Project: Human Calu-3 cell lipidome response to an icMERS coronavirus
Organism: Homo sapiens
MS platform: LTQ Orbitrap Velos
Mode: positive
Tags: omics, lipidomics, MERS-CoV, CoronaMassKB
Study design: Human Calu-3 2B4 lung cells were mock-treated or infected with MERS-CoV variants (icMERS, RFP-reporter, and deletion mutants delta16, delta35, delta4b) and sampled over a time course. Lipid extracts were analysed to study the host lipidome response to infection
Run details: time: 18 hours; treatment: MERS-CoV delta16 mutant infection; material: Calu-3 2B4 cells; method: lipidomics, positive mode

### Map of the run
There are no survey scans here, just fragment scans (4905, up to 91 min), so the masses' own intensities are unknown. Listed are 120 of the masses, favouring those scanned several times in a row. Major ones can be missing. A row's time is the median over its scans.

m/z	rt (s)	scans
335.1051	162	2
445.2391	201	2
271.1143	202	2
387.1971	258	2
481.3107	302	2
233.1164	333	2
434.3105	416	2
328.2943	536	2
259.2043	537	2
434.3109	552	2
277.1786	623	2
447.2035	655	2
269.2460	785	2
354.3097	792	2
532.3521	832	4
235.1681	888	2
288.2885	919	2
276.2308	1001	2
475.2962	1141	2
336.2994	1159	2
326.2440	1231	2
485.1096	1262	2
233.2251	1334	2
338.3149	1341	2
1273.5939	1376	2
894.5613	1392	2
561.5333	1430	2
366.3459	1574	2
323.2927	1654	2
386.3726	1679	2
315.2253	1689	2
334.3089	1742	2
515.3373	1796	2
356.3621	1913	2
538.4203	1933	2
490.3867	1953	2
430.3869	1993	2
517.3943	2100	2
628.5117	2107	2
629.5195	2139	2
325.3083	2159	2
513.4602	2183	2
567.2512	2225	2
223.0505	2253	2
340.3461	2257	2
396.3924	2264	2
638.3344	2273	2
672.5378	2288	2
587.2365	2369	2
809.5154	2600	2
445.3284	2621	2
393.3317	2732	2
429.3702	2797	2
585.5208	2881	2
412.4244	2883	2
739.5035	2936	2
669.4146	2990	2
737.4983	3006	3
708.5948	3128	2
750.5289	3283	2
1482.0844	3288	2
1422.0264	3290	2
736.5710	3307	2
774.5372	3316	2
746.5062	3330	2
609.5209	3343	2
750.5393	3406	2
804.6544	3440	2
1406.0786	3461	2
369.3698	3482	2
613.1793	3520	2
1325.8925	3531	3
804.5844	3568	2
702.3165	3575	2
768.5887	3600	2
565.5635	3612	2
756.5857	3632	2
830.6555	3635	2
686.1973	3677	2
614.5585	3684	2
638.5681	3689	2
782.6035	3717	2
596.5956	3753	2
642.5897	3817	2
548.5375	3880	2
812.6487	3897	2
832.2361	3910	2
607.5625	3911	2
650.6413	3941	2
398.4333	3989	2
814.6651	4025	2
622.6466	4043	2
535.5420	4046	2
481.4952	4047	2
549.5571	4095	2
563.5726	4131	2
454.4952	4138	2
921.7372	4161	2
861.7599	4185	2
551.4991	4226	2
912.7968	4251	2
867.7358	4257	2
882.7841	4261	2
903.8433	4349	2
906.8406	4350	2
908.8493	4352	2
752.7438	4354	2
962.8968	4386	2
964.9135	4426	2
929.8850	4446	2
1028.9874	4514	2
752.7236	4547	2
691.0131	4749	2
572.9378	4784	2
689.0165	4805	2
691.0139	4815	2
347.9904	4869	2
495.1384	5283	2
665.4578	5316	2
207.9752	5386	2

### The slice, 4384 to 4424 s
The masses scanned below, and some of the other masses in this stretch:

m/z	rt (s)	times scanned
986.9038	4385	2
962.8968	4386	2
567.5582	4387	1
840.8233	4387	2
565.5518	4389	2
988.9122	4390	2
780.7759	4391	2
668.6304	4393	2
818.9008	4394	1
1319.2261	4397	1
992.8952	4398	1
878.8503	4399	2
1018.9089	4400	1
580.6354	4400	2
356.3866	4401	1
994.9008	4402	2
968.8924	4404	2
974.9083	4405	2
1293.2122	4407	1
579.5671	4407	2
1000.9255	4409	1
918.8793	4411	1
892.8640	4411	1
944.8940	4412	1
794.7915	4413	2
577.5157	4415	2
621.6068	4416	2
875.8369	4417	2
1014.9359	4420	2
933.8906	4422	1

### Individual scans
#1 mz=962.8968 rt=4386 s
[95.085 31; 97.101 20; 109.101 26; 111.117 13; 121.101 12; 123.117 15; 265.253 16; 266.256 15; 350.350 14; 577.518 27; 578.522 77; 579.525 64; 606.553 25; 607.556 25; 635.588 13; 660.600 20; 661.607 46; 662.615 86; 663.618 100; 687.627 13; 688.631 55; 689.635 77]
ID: Best ion formula, uncertain: C61H118NO6+. What was isolated is the M+2 isotope of that ion.

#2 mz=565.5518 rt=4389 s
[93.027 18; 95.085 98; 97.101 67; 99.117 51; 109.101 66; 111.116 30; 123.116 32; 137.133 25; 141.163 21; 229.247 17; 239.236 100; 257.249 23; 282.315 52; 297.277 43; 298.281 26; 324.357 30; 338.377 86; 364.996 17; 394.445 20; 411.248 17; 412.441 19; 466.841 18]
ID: By mass alone: 141.163 C10H21+, 137.133 C10H17+, 123.116 C9H15+, 111.116 C8H15+, 109.101 C8H13+, 99.117 C7H15+, 97.101 C7H13+, 95.085 C7H11+. No formula scored well. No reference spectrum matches.

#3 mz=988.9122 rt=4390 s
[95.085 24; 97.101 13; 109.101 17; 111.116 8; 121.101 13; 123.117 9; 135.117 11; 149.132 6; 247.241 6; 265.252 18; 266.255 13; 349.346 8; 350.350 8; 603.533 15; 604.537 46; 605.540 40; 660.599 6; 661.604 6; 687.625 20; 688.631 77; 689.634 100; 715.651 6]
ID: Best ion formula, uncertain: C63H120NO6+. What was isolated is the M+2 isotope of that ion. Confidence 0.67.

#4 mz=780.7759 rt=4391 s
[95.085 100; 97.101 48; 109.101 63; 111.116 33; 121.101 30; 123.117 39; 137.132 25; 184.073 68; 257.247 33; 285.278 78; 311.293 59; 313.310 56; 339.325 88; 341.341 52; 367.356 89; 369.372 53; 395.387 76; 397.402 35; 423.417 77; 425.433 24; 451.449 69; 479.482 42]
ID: By mass alone: 137.132 C10H17+, 123.117 C9H15+, 121.101 C9H13+, 111.116 C8H15+, 109.101 C8H13+, 97.101 C7H13+, 95.085 C7H11+. No formula scored well. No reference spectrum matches.

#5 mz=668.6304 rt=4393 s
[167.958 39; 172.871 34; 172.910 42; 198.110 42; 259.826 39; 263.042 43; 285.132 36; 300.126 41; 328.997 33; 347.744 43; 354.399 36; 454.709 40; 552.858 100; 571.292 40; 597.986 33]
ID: Composition C45H82NO2+; not identified further. This scan alone may not settle the call.

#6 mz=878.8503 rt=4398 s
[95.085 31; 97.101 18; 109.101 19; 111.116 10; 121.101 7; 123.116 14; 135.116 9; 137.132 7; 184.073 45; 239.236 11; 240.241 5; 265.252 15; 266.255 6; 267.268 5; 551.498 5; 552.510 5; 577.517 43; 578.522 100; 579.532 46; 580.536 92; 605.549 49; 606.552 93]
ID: By mass alone: 137.132 C10H17+, 135.116 C10H15+, 123.116 C9H15+, 121.101 C9H13+, 111.116 C8H15+, 109.101 C8H13+, 97.101 C7H13+, 95.085 C7H11+. No formula scored well. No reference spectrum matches.

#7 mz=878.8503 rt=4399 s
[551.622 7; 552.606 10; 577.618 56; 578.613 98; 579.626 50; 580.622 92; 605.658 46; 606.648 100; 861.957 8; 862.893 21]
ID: Best ion formula, uncertain: C56H112NO5+. This scan alone may not settle the call.

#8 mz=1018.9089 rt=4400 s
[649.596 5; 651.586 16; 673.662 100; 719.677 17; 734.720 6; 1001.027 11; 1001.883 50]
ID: Best ion formula, uncertain: C67H120NO5+.
Annotated peaks:
  673.662: C49H85+

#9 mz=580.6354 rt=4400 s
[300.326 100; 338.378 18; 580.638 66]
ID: Likely formula C39H81NO ([M+H]+, ion C39H82NO+). Confidence 0.72.
Annotated peaks:
  580.638: C39H82NO+ (precursor)
  338.378: C23H48N+
  300.326: C19H42NO+

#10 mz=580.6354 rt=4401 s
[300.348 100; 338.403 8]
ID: Composition C39H82NO+; not identified further. This scan alone may not settle the call. Some main peaks are unassigned, so the spectrum may be mixed.

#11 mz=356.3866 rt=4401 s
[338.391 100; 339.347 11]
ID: Best ion formula, uncertain: C23H50NO+.

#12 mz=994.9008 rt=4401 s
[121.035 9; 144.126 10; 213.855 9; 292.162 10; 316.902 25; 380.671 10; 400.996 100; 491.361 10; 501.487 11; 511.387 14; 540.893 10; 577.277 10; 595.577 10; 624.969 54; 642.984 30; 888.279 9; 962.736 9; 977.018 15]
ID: Best ion formula, uncertain: C65H118NO5+. What was isolated is the M+2 isotope of that ion.

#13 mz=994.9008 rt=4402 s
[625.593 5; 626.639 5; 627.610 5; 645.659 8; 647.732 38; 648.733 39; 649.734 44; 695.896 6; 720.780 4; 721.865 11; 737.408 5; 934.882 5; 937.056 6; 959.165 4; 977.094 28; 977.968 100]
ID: Best ion formula, uncertain: C65H118NO5+. What was isolated is the M+2 isotope of that ion.

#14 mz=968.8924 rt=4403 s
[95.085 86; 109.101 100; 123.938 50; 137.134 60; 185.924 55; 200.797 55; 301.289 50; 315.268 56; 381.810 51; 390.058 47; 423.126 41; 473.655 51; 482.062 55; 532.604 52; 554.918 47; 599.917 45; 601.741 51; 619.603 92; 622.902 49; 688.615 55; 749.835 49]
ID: Best ion formula, uncertain: C63H118NO5+. This scan alone may not settle the call.

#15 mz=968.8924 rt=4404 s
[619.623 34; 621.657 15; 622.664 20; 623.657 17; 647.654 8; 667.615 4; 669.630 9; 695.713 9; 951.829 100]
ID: Best ion formula, uncertain: C63H118NO5+. This scan alone may not settle the call.

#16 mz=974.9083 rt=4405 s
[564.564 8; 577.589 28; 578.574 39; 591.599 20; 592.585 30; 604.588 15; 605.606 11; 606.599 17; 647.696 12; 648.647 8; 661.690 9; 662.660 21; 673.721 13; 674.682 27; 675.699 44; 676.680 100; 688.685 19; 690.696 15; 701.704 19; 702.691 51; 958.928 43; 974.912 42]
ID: Best ion formula, uncertain: C62H120NO6+. This scan alone may not settle the call.

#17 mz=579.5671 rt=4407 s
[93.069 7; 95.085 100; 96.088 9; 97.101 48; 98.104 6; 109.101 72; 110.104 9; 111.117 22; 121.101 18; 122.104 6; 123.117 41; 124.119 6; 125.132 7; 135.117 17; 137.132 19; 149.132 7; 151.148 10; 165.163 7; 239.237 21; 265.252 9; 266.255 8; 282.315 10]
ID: Tentative formulas, best first: C38H75O3+, score 0.81. Top candidate: [M+H]+ of C38H74O3. Assuming C38H75O3+: assigned product ions: 265.252 C18H33O+, 239.237 C16H31O+, 165.163 C12H21+, 151.148 C11H19+, 149.132 C11H17+, 137.132 C10H17+, 135.117 C10H15+, 125.132 C9H17+, 123.117 C9H15+, 121.101 C9H13+, 111.117 C8H15+, 109.101 C8H13+, 97.101 C7H13+, 95.085 C7H11+, 93.069 C7H9+. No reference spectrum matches.

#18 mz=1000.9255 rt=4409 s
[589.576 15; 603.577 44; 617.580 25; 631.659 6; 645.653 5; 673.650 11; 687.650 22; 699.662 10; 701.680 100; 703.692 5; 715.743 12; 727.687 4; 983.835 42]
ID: Best ion formula, uncertain: C64H122NO6+. This scan alone may not settle the call.

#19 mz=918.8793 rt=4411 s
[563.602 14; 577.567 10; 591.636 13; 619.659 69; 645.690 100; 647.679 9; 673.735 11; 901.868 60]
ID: Best ion formula, uncertain: C59H116NO5+. This scan alone may not settle the call. Confidence 0.70.
Annotated peaks:
  645.690: C45H89O+
Chance of each structure for C59H115NO5 [M+H]+:
  0.05 CCCCCCCCCCCCCCCCCCCCC=CC(O)C(CO)NC(=O)CCCCCCCCCCCOC(=O)CCCCCCCCCCCCCCCCCCCCC
  0.05 CCCCCCCCCCCCCCCCCC=CC(O)C(CO)NC(=O)CCCCCCCCCCCCCCOC(=O)CCCCCCCCCCCCCCCCCCCCC
  0.04 CCCCCCCCCCCCCCCCCCCCCC=CC(O)C(CO)NC(=O)CCCCCCCCCCCOC(=O)CCCCCCCCCCCCCCCCCCCC
  0.04 CCCCCCCCCCCCCCCCC=CC(O)C(CO)NC(=O)CCCCCCCCCCCCCCCCOC(=O)CCCCCCCCCCCCCCCCCCCC
  0.03 CCCCCCCCCCCCCCCCCCCCCCC=CC(O)C(CO)NC(=O)CCCCCCCCCCCOC(=O)CCCCCCCCCCCCCCCCCCC
  0.79 none of these

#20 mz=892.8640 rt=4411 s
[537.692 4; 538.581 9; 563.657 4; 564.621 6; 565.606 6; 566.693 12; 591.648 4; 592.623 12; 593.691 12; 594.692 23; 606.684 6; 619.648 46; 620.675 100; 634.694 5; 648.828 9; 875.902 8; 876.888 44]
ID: Best ion formula, uncertain: C57H114NO5+.

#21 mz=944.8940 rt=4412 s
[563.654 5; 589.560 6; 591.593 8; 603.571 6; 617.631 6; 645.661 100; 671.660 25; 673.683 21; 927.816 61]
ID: Best ion formula, uncertain: C61H118NO5+. This scan alone may not settle the call.

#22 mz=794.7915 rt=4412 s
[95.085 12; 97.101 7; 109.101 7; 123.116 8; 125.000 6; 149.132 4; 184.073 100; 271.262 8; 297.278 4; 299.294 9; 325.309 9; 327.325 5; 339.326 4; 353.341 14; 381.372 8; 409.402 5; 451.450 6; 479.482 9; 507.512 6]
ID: By mass alone: 123.116 C9H15+, 109.101 C8H13+, 97.101 C7H13+, 95.085 C7H11+. No formula scored well. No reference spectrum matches.

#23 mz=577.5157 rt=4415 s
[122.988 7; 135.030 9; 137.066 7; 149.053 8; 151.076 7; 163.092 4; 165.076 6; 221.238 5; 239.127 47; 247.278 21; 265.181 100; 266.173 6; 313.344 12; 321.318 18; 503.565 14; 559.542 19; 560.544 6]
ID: Composition C37H69O4+; not identified further. This scan alone may not settle the call.

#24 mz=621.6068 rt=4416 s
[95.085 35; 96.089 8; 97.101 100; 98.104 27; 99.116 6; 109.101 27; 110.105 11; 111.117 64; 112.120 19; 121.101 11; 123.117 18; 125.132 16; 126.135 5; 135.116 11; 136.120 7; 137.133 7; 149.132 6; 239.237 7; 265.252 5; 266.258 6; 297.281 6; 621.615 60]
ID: By mass alone: 137.133 C10H17+, 135.116 C10H15+, 125.132 C9H17+, 123.117 C9H15+, 121.101 C9H13+, 111.117 C8H15+, 109.101 C8H13+, 99.116 C7H15+, 97.101 C7H13+, 95.085 C7H11+. Tentative formulas, best first: C43H77N2+, score 0.10. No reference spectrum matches.

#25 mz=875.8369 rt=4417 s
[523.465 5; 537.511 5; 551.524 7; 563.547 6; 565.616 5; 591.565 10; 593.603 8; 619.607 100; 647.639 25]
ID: Best ion formula, uncertain: C57H111O5+.

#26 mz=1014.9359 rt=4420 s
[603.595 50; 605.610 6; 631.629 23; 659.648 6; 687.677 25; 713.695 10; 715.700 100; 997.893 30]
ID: Composition C65H124NO6+; not identified further. This scan alone may not settle the call.

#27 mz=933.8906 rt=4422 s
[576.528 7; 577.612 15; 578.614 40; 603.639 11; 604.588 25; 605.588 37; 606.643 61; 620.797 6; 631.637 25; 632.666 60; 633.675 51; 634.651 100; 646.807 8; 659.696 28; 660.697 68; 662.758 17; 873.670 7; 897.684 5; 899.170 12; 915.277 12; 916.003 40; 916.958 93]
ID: Best ion formula, uncertain: C59H117N2O5+. This scan alone may not settle the call.

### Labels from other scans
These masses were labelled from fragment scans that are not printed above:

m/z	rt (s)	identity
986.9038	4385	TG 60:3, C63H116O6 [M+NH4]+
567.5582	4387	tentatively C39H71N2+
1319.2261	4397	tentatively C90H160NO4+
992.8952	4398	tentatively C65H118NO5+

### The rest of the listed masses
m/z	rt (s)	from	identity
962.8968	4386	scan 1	perhaps an isotope peak of C61H118NO6+
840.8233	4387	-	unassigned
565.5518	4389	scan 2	unassigned
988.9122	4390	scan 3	perhaps an isotope peak of C63H120NO6+
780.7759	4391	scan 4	unassigned
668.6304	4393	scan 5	probably C45H82NO2+
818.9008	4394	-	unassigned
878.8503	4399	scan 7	tentatively C56H112NO5+
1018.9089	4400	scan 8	tentatively C67H120NO5+
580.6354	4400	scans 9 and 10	probably C39H81NO [M+H]+
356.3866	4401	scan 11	tentatively C23H50NO+
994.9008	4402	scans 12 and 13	perhaps an isotope peak of C65H118NO5+
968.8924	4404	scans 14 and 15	tentatively C63H118NO5+
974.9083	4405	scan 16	tentatively C62H120NO6+
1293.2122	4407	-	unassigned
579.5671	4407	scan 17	unassigned
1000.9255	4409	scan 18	tentatively C64H122NO6+
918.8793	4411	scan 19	tentatively C59H116NO5+
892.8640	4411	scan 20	tentatively C57H114NO5+
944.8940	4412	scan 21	tentatively C61H118NO5+
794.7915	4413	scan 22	unassigned
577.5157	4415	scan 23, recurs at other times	probably C37H69O4+ (perhaps background, or a peak's tail)
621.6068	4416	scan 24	unassigned
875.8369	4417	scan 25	tentatively C57H111O5+
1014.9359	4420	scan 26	probably C65H124NO6+
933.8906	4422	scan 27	tentatively C59H117N2O5+